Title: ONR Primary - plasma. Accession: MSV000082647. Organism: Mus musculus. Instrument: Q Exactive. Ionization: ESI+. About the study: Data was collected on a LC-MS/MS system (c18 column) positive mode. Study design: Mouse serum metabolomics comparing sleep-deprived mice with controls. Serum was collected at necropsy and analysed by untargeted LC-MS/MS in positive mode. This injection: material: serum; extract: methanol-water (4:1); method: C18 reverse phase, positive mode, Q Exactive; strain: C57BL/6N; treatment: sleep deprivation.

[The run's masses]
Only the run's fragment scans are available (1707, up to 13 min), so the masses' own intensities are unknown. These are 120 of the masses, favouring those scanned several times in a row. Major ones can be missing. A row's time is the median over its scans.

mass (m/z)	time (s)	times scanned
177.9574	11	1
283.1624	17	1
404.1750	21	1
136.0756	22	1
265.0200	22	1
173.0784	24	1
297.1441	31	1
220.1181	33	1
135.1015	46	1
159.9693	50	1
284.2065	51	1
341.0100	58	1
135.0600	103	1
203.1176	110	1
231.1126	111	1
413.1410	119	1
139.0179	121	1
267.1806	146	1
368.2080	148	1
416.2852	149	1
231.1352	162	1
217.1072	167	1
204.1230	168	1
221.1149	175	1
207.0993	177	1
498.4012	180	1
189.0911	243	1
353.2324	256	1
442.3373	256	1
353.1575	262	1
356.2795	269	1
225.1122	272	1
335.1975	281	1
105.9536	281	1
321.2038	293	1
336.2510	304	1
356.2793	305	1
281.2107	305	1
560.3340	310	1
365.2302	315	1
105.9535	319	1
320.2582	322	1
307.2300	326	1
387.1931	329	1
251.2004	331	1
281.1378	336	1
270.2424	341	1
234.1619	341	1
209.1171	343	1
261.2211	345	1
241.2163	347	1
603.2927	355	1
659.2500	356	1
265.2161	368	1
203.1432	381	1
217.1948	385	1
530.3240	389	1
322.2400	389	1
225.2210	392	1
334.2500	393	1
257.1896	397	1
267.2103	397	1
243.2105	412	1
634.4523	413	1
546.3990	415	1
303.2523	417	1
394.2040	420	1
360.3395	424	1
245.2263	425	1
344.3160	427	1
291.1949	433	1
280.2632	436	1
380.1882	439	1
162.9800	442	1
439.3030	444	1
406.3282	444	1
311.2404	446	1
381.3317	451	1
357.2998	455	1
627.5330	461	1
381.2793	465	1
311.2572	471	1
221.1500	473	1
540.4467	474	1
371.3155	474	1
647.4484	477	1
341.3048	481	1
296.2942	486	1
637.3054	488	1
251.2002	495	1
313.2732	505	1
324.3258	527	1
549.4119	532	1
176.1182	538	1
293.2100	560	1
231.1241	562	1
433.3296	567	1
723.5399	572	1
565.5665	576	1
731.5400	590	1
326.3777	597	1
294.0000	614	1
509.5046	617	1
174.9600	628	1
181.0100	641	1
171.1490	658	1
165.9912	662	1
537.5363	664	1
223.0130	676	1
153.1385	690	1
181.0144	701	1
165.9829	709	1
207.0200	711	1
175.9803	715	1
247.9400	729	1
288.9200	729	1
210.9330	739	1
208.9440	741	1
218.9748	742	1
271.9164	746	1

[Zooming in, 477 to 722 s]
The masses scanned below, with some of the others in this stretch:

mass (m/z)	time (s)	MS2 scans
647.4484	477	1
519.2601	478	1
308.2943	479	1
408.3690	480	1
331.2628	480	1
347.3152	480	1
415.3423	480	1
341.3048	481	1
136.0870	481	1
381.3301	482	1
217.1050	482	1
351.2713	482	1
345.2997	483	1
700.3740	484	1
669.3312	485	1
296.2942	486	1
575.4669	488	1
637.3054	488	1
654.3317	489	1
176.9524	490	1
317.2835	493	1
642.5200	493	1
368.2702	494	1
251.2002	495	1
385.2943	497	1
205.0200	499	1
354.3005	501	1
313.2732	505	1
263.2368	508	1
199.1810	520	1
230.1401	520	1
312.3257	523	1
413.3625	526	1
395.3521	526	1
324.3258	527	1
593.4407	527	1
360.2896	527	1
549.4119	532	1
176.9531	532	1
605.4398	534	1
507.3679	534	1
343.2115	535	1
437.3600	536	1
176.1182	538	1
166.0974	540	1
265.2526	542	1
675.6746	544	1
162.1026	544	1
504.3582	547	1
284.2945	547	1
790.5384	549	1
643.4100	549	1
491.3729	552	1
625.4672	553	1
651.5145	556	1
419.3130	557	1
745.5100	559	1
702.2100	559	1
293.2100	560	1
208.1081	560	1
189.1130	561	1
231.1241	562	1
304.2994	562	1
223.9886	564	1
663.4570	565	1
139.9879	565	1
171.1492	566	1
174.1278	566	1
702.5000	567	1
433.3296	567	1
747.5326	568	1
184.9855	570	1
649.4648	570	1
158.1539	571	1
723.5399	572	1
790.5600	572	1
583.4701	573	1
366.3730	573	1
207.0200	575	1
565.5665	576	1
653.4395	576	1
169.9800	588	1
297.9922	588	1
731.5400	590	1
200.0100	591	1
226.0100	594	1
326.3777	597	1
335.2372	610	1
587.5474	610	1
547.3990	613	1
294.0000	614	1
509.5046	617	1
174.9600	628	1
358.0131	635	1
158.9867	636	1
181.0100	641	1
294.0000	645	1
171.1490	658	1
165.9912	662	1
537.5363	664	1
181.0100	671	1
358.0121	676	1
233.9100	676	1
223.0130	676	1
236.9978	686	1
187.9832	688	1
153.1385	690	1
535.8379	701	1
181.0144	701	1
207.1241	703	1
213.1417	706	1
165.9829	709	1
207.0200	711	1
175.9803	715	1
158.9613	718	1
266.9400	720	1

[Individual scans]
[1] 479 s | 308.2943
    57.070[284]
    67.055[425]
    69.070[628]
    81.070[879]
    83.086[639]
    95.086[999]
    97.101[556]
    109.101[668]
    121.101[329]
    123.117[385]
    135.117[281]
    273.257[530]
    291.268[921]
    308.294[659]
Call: C20H38NO+; most likely C20H37NO as [M+H]+. No structure assigned. Confidence 0.75.
Annotated peaks: 57.070 = C4H9+ | 67.055 = C5H7+ | 69.070 = C5H9+ | 81.070 = C6H9+ | 83.086 = C6H11+ | 95.086 = C7H11+ | 97.101 = C7H13+ | 109.101 = C8H13+ (C12H25NO lost) | 121.101 = C9H13+ (C11H25NO lost) | 123.117 = C9H15+ (C11H23NO lost) | 135.117 = C10H15+ (C10H23NO lost) | 273.257 = C20H33+ (H2O + NH3 lost) | 291.268 = C20H35O+ (NH3 lost) | 308.294 = precursor

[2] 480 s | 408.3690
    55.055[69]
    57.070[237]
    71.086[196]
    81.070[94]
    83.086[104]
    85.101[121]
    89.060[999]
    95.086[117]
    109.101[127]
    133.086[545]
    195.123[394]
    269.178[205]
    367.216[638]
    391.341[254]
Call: C22H50NO5+; most likely C22H46O5 as [M+NH4]+. No structure assigned. Confidence 0.85. Class: Organooxygen compounds.
Chance of each structure for C22H46O5 [M+NH4]+: 2-[2-[2-(2-tetradecoxyethoxy)ethoxy]ethoxy]ethanol, CCCCCCCCCCCCCCOCCOCCOCCOCCO (0.53) | something else (0.47)
Annotated peaks: 55.055 = C4H7+ | 57.070 = C4H9+ | 71.086 = C5H11+ | 81.070 = C6H9+ | 83.086 = C6H11+ | 85.101 = C6H13+ | 95.086 = C7H11+ | 109.101 = C8H13+ | 195.123 = C8H19O5+ | 391.341 = C22H47O5+ (NH3 lost)

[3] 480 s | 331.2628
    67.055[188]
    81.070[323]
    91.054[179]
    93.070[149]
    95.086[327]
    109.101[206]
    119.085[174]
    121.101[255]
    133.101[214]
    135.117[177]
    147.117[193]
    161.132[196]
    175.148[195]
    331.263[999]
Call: A weak lead: FA 22:4;O, C22H36O3, [M+H-H2O]+. Confidence 0.84.
Annotated peaks: 67.055 = C5H7+ | 81.070 = C6H9+ | 91.054 = C7H7+ | 93.070 = C7H9+ | 95.086 = C7H11+ | 109.101 = C8H13+ | 119.085 = C9H11+ | 121.101 = C9H13+ | 133.101 = C10H13+ (C12H22O2 lost) | 135.117 = C10H15+ (C12H20O2 lost) | 147.117 = C11H15+ (C11H20O2 lost) | 161.132 = C12H17+ (C10H18O2 lost) | 175.148 = C13H19+ (C9H16O2 lost) | 331.263 = precursor

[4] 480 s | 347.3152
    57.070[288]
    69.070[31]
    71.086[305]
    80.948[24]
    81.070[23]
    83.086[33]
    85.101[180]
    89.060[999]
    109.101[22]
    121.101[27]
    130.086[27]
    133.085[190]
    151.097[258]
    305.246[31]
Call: [M+H]+ of C20H42O4; a weak lead is 2-[2-(2-tetradecoxyethoxy)ethoxy]ethanol, CCCCCCCCCCCCCCOCCOCCOCCO or something close to it. Confidence 0.55. Class: Organooxygen compounds.
Annotated peaks: 57.070 = C4H9+ | 71.086 = C5H11+ | 85.101 = C6H13+ | 151.097 = C6H15O4+ (C14H28 lost)

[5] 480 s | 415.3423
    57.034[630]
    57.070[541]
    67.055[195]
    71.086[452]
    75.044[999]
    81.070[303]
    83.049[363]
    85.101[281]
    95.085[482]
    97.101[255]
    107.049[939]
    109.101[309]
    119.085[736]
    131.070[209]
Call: C24H47O5+; most likely C24H46O5 as [M+H]+. No structure assigned. Confidence 0.80. Class: Glycerolipids.
Chance of each structure for C24H48O6 [M+H-H2O]+: 3-(2,3-Dihydroxypropoxy)-2-hydroxypropyl stearate, CCCCCCCCCCCCCCCCCC(=O)OCC(O)COCC(O)CO (0.11) | [2-(2,3-dihydroxypropoxy)-3-hydroxypropyl] octadecanoate, CCCCCCCCCCCCCCCCCC(=O)OCC(CO)OCC(O)CO (0.03) | something else (0.86)
Annotated peaks: 57.034 = C3H5O+ | 57.070 = C4H9+ | 67.055 = C5H7+ | 71.086 = C5H11+ | 75.044 = C3H7O2+ | 81.070 = C6H9+ | 83.049 = C5H7O+ | 85.101 = C6H13+ | 95.085 = C7H11+ | 97.101 = C7H13+ | 107.049 = C7H7O+ | 109.101 = C8H13+ | 119.085 = C9H11+ | 131.070 = C6H11O3+

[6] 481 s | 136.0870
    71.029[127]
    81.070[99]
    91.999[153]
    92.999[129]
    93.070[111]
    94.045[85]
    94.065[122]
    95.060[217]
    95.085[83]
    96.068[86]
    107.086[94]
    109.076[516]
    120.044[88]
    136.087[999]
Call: Best ion formula, uncertain: C7H10N3+. Confidence 0.78.
Annotated peaks: 81.070 = C6H9+ (CHN3 lost) | 94.065 = C6H8N+ (CH2N2 lost) | 95.060 = C5H7N2+ (C2H3N lost) | 109.076 = C6H9N2+ (HCN lost) | 136.087 = precursor

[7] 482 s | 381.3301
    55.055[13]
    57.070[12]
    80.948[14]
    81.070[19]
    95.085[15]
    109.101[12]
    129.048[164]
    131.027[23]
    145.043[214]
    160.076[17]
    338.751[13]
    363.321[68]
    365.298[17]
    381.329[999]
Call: Mass differences fit H2O to 363.321. Low-mass fragments fit 109.101 C8H13+, 95.085 C7H11+, 81.070 C6H9+, 57.070 C4H9+, 55.055 C4H7+. No confident formula. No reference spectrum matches.

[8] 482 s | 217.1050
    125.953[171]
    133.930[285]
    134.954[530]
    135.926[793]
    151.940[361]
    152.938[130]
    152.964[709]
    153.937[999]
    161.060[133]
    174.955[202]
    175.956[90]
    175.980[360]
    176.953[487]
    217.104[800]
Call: Reads as inorganic or metal-containing ion. Confidence 0.80.

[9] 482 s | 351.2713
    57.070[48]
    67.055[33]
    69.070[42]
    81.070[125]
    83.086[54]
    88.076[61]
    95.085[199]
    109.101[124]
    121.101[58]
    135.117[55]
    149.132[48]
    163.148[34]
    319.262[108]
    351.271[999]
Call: Low-mass fragments fit 163.148 C12H19+, 149.132 C11H17+, 135.117 C10H15+, 121.101 C9H13+, 109.101 C8H13+, 95.085 C7H11+, 88.076 C4H10NO+, 83.086 C6H11+, 81.070 C6H9+, 69.070 C5H9+, 67.055 C5H7+, 57.070 C4H9+. No confident formula. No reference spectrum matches.

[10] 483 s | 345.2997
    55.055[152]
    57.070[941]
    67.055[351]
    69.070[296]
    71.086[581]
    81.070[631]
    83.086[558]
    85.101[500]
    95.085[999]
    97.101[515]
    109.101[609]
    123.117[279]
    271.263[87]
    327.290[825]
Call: Likely the lipid MG 17:0 (C20H40O4, [M+H]+). Confidence 0.77.
Annotated peaks: 55.055 = C4H7+ | 57.070 = C4H9+ | 67.055 = C5H7+ | 69.070 = C5H9+ | 71.086 = C5H11+ | 81.070 = C6H9+ | 83.086 = C6H11+ | 85.101 = C6H13+ | 95.085 = C7H11+ | 97.101 = C7H13+ | 109.101 = C8H13+ | 123.117 = C9H15+ | 271.263 = C17H35O2+ (C3H6O2 lost) | 327.290 = C20H39O3+ (H2O lost)

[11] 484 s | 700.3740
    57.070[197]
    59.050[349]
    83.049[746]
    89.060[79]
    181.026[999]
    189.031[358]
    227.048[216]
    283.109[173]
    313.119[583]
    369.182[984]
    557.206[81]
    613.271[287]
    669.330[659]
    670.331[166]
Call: Low-mass fragments fit 89.060 C4H9O2+, 83.049 C5H7O+, 59.050 C3H7O+, 57.070 C4H9+. No confident formula. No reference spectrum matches.

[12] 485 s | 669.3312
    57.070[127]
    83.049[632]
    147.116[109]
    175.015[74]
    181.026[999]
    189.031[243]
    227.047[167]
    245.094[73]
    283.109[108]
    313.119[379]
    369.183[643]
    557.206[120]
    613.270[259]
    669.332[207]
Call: C34H55O9P2+; most likely C34H54O9P2 as [M+H]+. No structure assigned. Confidence 0.84.
Chance of each structure for C34H54O9P2 [M+H]+: COP(=O)(OCC1(CO)COP(=O)(Oc2ccc(C(C)(C)C)cc2C(C)(C)C)OC1)Oc1ccc(C(C)(C)C)cc1C(C)(C)C (in silico) (0.19) | something else (0.81)
Annotated peaks: 57.070 = C4H9+ | 83.049 = C5H7O+ | 147.116 = C11H15+ | 175.015 = C6H8O4P+ | 181.026 = C5H10O5P+ | 189.031 = C7H10O4P+ | 227.047 = C10H12O4P+ | 245.094 = C11H18O4P+ | 283.109 = C14H20O4P+ | 313.119 = C15H22O5P+ | 369.183 = C19H30O5P+ | 557.206 = C26H39O9P2+ (C8H16 lost) | 613.270 = C30H47O9P2+ (C4H8 lost) | 669.332 = precursor

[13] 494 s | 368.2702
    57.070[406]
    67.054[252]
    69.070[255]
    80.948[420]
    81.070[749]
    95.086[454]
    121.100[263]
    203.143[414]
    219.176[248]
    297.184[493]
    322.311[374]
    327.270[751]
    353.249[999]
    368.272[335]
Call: Low-mass fragments fit 95.086 C7H11+, 81.070 C6H9+, 69.070 C5H9+, 67.054 C5H7+, 57.070 C4H9+. No confident formula. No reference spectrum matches.

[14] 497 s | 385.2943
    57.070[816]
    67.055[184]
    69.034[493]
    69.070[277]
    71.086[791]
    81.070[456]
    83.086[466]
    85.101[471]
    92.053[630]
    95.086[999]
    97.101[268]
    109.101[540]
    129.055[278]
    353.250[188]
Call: Ion formula C22H41O5+; adduct and structure open. Confidence 1.00.
Annotated peaks: 57.070 = C4H9+ | 67.055 = C5H7+ | 69.034 = C4H5O+ | 69.070 = C5H9+ | 71.086 = C5H11+ | 81.070 = C6H9+ | 83.086 = C6H11+ | 85.101 = C6H13+ | 95.086 = C7H11+ | 97.101 = C7H13+ | 109.101 = C8H13+ | 129.055 = C6H9O3+

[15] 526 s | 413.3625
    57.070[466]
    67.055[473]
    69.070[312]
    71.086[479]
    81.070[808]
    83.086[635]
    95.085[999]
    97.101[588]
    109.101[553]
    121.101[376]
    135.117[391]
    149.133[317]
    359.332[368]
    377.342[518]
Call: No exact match. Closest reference: MG 16:1 ([M+H]+ 329.2686), shifted by +84.0939 (+C6H12). That gives C25H48O4 ([M+H]+). Likely change: C6H12 more (longer chain). The formula is firmer than the structure.
Annotated peaks: 57.070 = C4H9+ | 67.055 = C5H7+ | 69.070 = C5H9+ | 71.086 = C5H11+ | 81.070 = C6H9+ | 83.086 = C6H11+ | 95.085 = C7H11+ | 97.101 = C7H13+ | 109.101 = C8H13+ | 121.101 = C9H13+ | 135.117 = C10H15+ | 149.133 = C11H17+

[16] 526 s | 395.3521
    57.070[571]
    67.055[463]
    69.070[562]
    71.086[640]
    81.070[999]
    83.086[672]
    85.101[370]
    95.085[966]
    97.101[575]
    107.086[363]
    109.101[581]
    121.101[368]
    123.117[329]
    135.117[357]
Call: Elutes with scan 15, and the two masses fit one molecule, C25H48O4, as [M+H]+ there and [M+H-H2O]+ here. That would make the ion C25H47O3+.
Annotated peaks: 57.070 = C4H9+ | 67.055 = C5H7+ | 69.070 = C5H9+ | 71.086 = C5H11+ | 81.070 = C6H9+ | 83.086 = C6H11+ | 85.101 = C6H13+ | 95.085 = C7H11+ | 97.101 = C7H13+ | 107.086 = C8H11+ | 109.101 = C8H13+ | 121.101 = C9H13+ | 123.117 = C9H15+ | 135.117 = C10H15+

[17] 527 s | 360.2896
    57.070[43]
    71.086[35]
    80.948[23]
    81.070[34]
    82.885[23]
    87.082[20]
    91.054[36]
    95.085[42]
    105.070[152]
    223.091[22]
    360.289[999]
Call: Ion formula C23H38NO2+; adduct and structure open. Another ion of the same compound would help confirm this. Confidence 0.94.
Annotated peaks: 57.070 = C4H9+ | 71.086 = C5H11+ | 81.070 = C6H9+ | 91.054 = C7H7+ | 95.085 = C7H11+ | 105.070 = C8H9+ | 360.289 = precursor

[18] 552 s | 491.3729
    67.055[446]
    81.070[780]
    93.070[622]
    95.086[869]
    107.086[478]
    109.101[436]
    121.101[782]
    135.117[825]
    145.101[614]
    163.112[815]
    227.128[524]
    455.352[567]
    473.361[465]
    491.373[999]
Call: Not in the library, but it fragments like Protopanaxatriol (CC(C)=CCCC(C)(O)C1CCC2(C)C1C(O)CC1C3(C)CCC(O)C(C)(C)C3C(O)CC12C) offset by +13.9793 = +O -H2. Formula C30H50O5, [M+H]+. The scaffold is a hypothesis.
Annotated peaks: 67.055 = C5H7+ | 81.070 = C6H9+ | 93.070 = C7H9+ | 95.086 = C7H11+ | 107.086 = C8H11+ | 109.101 = C8H13+ | 121.101 = C9H13+ | 135.117 = C10H15+ | 145.101 = C11H13+ | 163.112 = C11H15O+ | 491.373 = precursor

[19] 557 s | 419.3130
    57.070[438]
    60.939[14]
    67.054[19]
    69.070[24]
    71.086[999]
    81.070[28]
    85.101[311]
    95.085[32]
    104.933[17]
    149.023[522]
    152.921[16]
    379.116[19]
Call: Low-mass fragments fit 85.101 C6H13+, 71.086 C5H11+, 57.070 C4H9+. Candidate ion formulas, none certain: C24H44NaO4+, score 0.23. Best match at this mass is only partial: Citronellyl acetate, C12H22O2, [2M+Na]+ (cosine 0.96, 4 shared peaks).

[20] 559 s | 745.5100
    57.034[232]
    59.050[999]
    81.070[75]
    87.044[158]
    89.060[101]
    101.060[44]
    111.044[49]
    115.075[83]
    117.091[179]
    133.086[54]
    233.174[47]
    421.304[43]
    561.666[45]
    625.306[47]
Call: Low-mass fragments fit 133.086 C6H13O3+, 117.091 C6H13O2+, 115.075 C6H11O2+, 89.060 C4H9O2+, 87.044 C4H7O2+, 81.070 C6H9+, 59.050 C3H7O+, 57.034 C3H5O+. Candidate ion formulas, none certain: C37H75N2NaO9P+, score 0.08. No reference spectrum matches.

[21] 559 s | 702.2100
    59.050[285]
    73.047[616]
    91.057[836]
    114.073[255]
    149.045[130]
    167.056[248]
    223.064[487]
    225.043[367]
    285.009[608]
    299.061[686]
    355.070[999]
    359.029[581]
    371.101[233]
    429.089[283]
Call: Reads as siloxane background ion. Confidence 0.95.

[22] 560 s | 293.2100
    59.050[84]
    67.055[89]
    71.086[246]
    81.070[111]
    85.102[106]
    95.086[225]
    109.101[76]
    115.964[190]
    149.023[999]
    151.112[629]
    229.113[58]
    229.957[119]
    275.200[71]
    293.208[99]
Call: Candidate ion formulas, none certain: C18H29O3+, score 0.82. Assuming C18H29O3+: assigned ions: 275.200 C18H27O2+, 151.112 C10H15O+, 109.101 C8H13+, 95.086 C7H11+, 85.102 C6H13+, 81.070 C6H9+, 71.086 C5H11+, 67.055 C5H7+, 59.050 C3H7O+. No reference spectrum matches.

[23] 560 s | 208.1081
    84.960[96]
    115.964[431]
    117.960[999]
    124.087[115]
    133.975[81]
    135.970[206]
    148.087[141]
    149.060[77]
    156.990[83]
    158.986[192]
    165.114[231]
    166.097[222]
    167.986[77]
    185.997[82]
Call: Best ion formula, uncertain: C10H14N3O2+. Another ion of the same compound would help confirm this. Much of the strong signal is not assigned to this ion.

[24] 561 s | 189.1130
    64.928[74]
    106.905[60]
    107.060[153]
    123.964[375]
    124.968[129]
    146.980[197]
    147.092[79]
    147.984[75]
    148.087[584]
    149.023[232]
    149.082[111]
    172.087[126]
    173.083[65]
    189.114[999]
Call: Ion formula C10H13N4+; adduct and structure open. This scan alone may not settle the call. Confidence 0.97.
Annotated peaks: 107.060 = C6H7N2+ (C4H6N2 lost) | 147.092 = C9H11N2+ (CH2N2 lost) | 148.087 = C8H10N3+ (C2H3N lost) | 149.082 = C7H9N4+ (C3H4 lost) | 172.087 = C10H10N3+ (NH3 lost) | 173.083 = C9H9N4+ (CH4 lost) | 189.114 = precursor

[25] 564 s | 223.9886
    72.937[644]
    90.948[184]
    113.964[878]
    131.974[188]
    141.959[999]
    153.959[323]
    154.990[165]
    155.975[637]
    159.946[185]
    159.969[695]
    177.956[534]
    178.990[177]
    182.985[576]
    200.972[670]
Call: Reads as inorganic or metal-containing ion. Confidence 0.80.

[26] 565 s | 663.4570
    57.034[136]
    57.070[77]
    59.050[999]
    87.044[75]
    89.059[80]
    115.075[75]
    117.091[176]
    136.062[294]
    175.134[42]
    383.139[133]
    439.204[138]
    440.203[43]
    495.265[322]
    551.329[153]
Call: Low-mass fragments fit 136.062 C5H6N5+, 117.091 C6H13O2+, 115.075 C6H11O2+, 89.059 C4H9O2+, 87.044 C4H7O2+, 59.050 C3H7O+, 57.070 C4H9+, 57.034 C3H5O+. Often a marker: 136.062 (protonated adenine); isomers are possible. No confident formula. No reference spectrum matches.

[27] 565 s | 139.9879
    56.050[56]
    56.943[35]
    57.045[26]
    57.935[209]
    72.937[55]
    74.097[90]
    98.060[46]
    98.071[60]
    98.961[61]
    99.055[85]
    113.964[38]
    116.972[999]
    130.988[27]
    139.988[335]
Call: Probably not a sample metabolite as such: nickel adduct ion, NiC4H6N2+. Confidence 0.60.

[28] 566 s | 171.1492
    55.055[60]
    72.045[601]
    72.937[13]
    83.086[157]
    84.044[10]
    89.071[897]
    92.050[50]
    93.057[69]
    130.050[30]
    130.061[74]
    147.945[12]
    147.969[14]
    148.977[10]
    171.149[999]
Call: [M+H]+ of C9H18N2O; best candidate, uncertain: 3-Cyclohexyl-1,1-dimethylurea, CN(C)C(=O)NC1CCCCC1. Confidence 0.58.
Chance of each structure for C9H18N2O [M+H]+: 3-Cyclohexyl-1,1-dimethylurea, CN(C)C(=O)NC1CCCCC1 (0.58) | something else (0.42)
Annotated peaks: 55.055 = C4H7+ (C5H12N2O lost) | 72.045 = C3H6NO+ (C6H13N lost) | 83.086 = C6H11+ (C3H8N2O lost) | 89.071 = C3H9N2O+ (C6H10 lost) | 92.050 = C6H6N+ | 171.149 = precursor

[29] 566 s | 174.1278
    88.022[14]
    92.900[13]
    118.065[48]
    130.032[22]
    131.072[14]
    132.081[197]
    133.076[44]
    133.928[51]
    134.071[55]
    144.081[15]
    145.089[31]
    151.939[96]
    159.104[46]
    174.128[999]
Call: [M+H]+ of C12H15N; best candidate, uncertain: 2,2,4-Trimethyl-1,2-dihydroquinoline, CC1=CC(C)(C)Nc2ccccc21. Confidence 0.62.
Chance of each structure for C12H15N [M+H]+: 2,2,4-Trimethyl-1,2-dihydroquinoline, CC1=CC(C)(C)Nc2ccccc21 (0.62) | something else (0.38)
Annotated peaks: 118.065 = C8H8N+ (C4H8 lost) | 132.081 = C9H10N+ (C3H6 lost) | 144.081 = C10H10N+ (C2H6 lost) | 145.089 = C10H11N+• | 159.104 = C11H13N+• | 174.128 = precursor

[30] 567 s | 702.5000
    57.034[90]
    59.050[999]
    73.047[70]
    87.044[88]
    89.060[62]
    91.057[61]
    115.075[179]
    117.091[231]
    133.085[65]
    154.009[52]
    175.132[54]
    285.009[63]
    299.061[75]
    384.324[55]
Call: Best ion formula, uncertain: C34H72NO13+. This spectrum alone may not be enough to confirm it. Confidence 0.56.
Annotated peaks: 57.034 = C3H5O+ | 59.050 = C3H7O+ | 87.044 = C4H7O2+ | 89.060 = C4H9O2+ | 115.075 = C6H11O2+ | 117.091 = C6H13O2+ | 133.085 = C6H13O3+ | 299.061 = C9H15O11+

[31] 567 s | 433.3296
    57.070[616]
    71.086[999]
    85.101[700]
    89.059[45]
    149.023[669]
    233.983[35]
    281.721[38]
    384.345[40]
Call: C27H45O4+; most likely C27H44O4 as [M+H]+. No structure assigned. Confidence 0.92. Class: Benzene and substituted derivatives.
Chance of each structure for C27H44O4 [M+H]+: CC(C)CCCCCCCOC(=O)c1ccccc1C(=O)OCCCCCCC(C)C (0.14) | 2-O-decyl 1-O-nonyl benzene-1,2-dicarboxylate, CCCCCCCCCCOC(=O)c1ccccc1C(=O)OCCCCCCCCC (0.09) | something else (0.77)
Annotated peaks: 57.070 = C4H9+ | 71.086 = C5H11+ | 85.101 = C6H13+ | 149.023 = C8H5O3+

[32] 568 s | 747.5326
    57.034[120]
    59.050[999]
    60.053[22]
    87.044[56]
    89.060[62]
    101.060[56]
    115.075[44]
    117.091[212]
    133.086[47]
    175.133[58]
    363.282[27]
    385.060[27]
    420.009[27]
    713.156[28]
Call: Low-mass fragments fit 117.091 C6H13O2+, 101.060 C5H9O2+, 89.060 C4H9O2+, 87.044 C4H7O2+, 59.050 C3H7O+, 57.034 C3H5O+. No confident formula. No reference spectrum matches.

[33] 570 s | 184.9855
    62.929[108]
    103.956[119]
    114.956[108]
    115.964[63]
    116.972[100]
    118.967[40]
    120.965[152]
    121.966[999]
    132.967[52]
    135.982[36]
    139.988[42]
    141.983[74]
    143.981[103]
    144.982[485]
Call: Reads as inorganic or metal-containing ion. Confidence 0.80.

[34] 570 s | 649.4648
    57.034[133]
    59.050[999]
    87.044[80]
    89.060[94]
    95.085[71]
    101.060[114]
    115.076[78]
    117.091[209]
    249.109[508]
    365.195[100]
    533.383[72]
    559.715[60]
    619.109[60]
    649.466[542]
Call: Candidate ion formulas, none certain: C36H66NaO8+, score 0.54. The first would be C36H66O8 as [M+Na]+. Assuming C36H66NaO8+: assigned ions: 533.383 C30H54NaO6+, 365.195 C18H30NaO6+, 249.109 C12H18NaO4+, 117.091 C6H13O2+, 115.076 C6H11O2+, 101.060 C5H9O2+, 95.085 C7H11+, 87.044 C4H7O2+, 59.050 C3H7O+, 57.034 C3H5O+. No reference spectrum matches.

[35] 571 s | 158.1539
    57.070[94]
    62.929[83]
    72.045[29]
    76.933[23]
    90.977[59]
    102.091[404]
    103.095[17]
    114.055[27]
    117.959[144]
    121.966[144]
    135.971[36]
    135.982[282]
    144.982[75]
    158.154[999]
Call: C9H20NO+; most likely C9H19NO as [M+H]+. No structure assigned.

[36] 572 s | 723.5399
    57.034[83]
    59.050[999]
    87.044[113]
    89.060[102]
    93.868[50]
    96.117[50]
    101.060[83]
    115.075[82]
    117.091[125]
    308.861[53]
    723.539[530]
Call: Candidate ion formulas, none certain: C42H75O9+, score 0.82. The first would be C42H74O9 as [M+H]+. Assuming C42H75O9+: fragment formulas: 117.091 C6H13O2+, 115.075 C6H11O2+, 101.060 C5H9O2+, 87.044 C4H7O2+, 59.050 C3H7O+, 57.034 C3H5O+. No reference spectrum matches.

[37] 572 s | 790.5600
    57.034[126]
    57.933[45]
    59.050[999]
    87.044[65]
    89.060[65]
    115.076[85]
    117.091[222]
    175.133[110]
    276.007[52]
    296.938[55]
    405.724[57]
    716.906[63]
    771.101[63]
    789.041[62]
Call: Low-mass fragments fit 117.091 C6H13O2+, 115.076 C6H11O2+, 89.060 C4H9O2+, 87.044 C4H7O2+, 59.050 C3H7O+, 57.034 C3H5O+. No confident formula. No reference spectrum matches.

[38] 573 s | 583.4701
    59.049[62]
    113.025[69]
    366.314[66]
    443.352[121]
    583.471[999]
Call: Best ion formula, uncertain: C36H64NaO4+. Another ion of the same compound would help confirm this. Confidence 0.68.
Annotated peaks: 59.049 = C3H7O+ | 443.352 = C29H47O3+ | 583.471 = precursor

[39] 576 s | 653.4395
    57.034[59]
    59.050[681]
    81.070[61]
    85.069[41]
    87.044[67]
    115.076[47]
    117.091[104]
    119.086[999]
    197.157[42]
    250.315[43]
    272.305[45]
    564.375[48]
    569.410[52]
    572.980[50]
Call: Low-mass fragments fit 119.086 C9H11+, 117.091 C6H13O2+, 87.044 C4H7O2+, 81.070 C6H9+, 59.050 C3H7O+, 57.034 C3H5O+. No confident formula. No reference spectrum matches.

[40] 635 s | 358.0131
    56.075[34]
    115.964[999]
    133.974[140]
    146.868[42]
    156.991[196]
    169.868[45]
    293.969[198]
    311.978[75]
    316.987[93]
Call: Reads as inorganic or metal-containing ion. Confidence 0.80.

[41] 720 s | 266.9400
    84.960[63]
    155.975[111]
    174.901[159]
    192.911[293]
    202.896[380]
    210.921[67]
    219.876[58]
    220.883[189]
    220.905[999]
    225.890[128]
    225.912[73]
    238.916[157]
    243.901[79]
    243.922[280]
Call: Reads as inorganic or metal-containing ion. Confidence 0.80.

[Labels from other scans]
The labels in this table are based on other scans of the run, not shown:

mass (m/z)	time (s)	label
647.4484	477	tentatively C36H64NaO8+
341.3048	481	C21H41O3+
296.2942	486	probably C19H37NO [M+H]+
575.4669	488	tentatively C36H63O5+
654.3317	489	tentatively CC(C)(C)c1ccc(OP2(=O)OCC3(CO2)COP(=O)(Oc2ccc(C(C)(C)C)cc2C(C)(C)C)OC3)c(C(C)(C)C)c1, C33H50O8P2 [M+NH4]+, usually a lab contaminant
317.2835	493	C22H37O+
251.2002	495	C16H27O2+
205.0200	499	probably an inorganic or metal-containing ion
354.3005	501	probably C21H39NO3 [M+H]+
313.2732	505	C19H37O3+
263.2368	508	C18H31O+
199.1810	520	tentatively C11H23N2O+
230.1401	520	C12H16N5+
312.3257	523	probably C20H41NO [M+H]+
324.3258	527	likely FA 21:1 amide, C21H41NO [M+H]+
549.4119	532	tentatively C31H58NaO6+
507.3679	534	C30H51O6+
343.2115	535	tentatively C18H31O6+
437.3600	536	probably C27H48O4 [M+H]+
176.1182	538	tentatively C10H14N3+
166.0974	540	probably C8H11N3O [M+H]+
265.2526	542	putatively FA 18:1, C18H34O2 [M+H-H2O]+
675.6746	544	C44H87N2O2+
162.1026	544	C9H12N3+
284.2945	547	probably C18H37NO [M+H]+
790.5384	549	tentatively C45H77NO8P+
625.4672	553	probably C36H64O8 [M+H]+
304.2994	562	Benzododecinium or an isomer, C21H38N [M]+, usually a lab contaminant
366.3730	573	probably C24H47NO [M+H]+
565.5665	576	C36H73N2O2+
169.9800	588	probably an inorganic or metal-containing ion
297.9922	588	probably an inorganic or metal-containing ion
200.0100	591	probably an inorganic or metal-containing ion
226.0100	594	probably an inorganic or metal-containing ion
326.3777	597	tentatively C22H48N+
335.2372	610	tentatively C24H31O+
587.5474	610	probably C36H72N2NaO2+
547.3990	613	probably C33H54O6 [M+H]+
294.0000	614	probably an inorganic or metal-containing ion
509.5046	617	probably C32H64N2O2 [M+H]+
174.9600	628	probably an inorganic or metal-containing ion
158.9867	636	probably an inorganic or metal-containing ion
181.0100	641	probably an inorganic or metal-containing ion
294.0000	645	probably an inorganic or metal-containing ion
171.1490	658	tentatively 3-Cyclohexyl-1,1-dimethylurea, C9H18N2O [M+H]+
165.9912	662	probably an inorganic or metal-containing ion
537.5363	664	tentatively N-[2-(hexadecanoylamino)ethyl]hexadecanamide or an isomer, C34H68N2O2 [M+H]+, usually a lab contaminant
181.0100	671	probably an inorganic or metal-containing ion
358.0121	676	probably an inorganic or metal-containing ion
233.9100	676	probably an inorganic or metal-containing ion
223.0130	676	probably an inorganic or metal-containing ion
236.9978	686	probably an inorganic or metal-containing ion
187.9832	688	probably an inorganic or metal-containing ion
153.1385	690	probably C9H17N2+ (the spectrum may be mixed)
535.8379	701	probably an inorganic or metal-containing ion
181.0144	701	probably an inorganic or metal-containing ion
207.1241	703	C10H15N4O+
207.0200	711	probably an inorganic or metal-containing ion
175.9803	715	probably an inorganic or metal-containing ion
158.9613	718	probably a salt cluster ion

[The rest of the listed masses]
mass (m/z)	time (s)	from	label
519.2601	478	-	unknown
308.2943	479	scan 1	probably C20H37NO [M+H]+
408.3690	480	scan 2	probably C22H46O5 [M+NH4]+
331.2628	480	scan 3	tentatively FA 22:4;O, C22H36O3 [M+H-H2O]+
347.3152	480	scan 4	tentatively 2-[2-(2-tetradecoxyethoxy)ethoxy]ethanol or an isomer, C20H42O4 [M+H]+, usually a lab contaminant
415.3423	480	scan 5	probably C24H46O5 [M+H]+
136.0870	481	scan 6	tentatively C7H10N3+
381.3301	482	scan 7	unknown
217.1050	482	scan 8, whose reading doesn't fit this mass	unknown
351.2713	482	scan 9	unknown
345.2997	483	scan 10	likely MG 17:0, C20H40O4 [M+H]+
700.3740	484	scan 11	unknown
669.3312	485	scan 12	probably C34H54O9P2 [M+H]+
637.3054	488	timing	probably [M+H]+ of the molecule that gives 654.3317 (C33H50O8P2), usually a lab contaminant
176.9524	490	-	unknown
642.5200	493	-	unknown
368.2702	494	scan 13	unknown
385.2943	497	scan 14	C22H41O5+
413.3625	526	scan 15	probably C25H48O4 [M+H]+
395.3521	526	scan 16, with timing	probably [M+H-H2O]+ of the molecule that gives 413.3625 (C25H48O4)
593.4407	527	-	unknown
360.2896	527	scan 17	probably C23H38NO2+
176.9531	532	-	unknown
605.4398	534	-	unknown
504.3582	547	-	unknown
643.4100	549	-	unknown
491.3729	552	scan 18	probably C30H50O5 [M+H]+
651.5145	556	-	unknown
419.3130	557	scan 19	unknown
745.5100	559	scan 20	unknown
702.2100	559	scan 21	probably a siloxane background ion
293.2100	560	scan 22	unknown
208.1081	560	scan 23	tentatively C10H14N3O2+ (the spectrum may be mixed)
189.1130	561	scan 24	probably C10H13N4+
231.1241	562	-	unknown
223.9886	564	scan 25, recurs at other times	probably an inorganic or metal-containing ion (perhaps background, or a peak's tail)
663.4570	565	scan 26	unknown
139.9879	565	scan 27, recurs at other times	probably a nickel adduct ion (perhaps background, or a peak's tail)
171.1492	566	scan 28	tentatively 3-Cyclohexyl-1,1-dimethylurea, C9H18N2O [M+H]+
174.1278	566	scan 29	tentatively 2,2,4-Trimethyl-1,2-dihydroquinoline, C12H15N [M+H]+, usually a lab contaminant
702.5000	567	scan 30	tentatively C34H72NO13+
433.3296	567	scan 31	probably C27H44O4 [M+H]+
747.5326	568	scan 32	unknown
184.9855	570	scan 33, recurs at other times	probably an inorganic or metal-containing ion (perhaps background, or a peak's tail)
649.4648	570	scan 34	unknown
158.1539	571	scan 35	probably C9H19NO [M+H]+
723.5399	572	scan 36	unknown
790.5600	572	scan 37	unknown
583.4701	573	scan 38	tentatively C36H64NaO4+
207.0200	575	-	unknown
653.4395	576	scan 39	unknown
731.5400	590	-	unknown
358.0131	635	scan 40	probably an inorganic or metal-containing ion
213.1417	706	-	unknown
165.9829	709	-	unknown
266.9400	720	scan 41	probably an inorganic or metal-containing ion

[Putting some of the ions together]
- At 489 s, 2 masses probably come from one molecule, tentatively CC(C)(C)c1ccc(OP2(=O)OCC3(CO2)COP(=O)(Oc2ccc(C(C)(C)C)cc2C(C)(C)C)OC3)c(C(C)(C)C)c1 (C33H50O8P2), usually a lab contaminant: 654.3317 [M+NH4]+ and 637.3054 [M+H]+.
- At 526 s, 2 masses probably come from one molecule, C25H48O4: 413.3625 [M+H]+ and 395.3521 [M+H-H2O]+.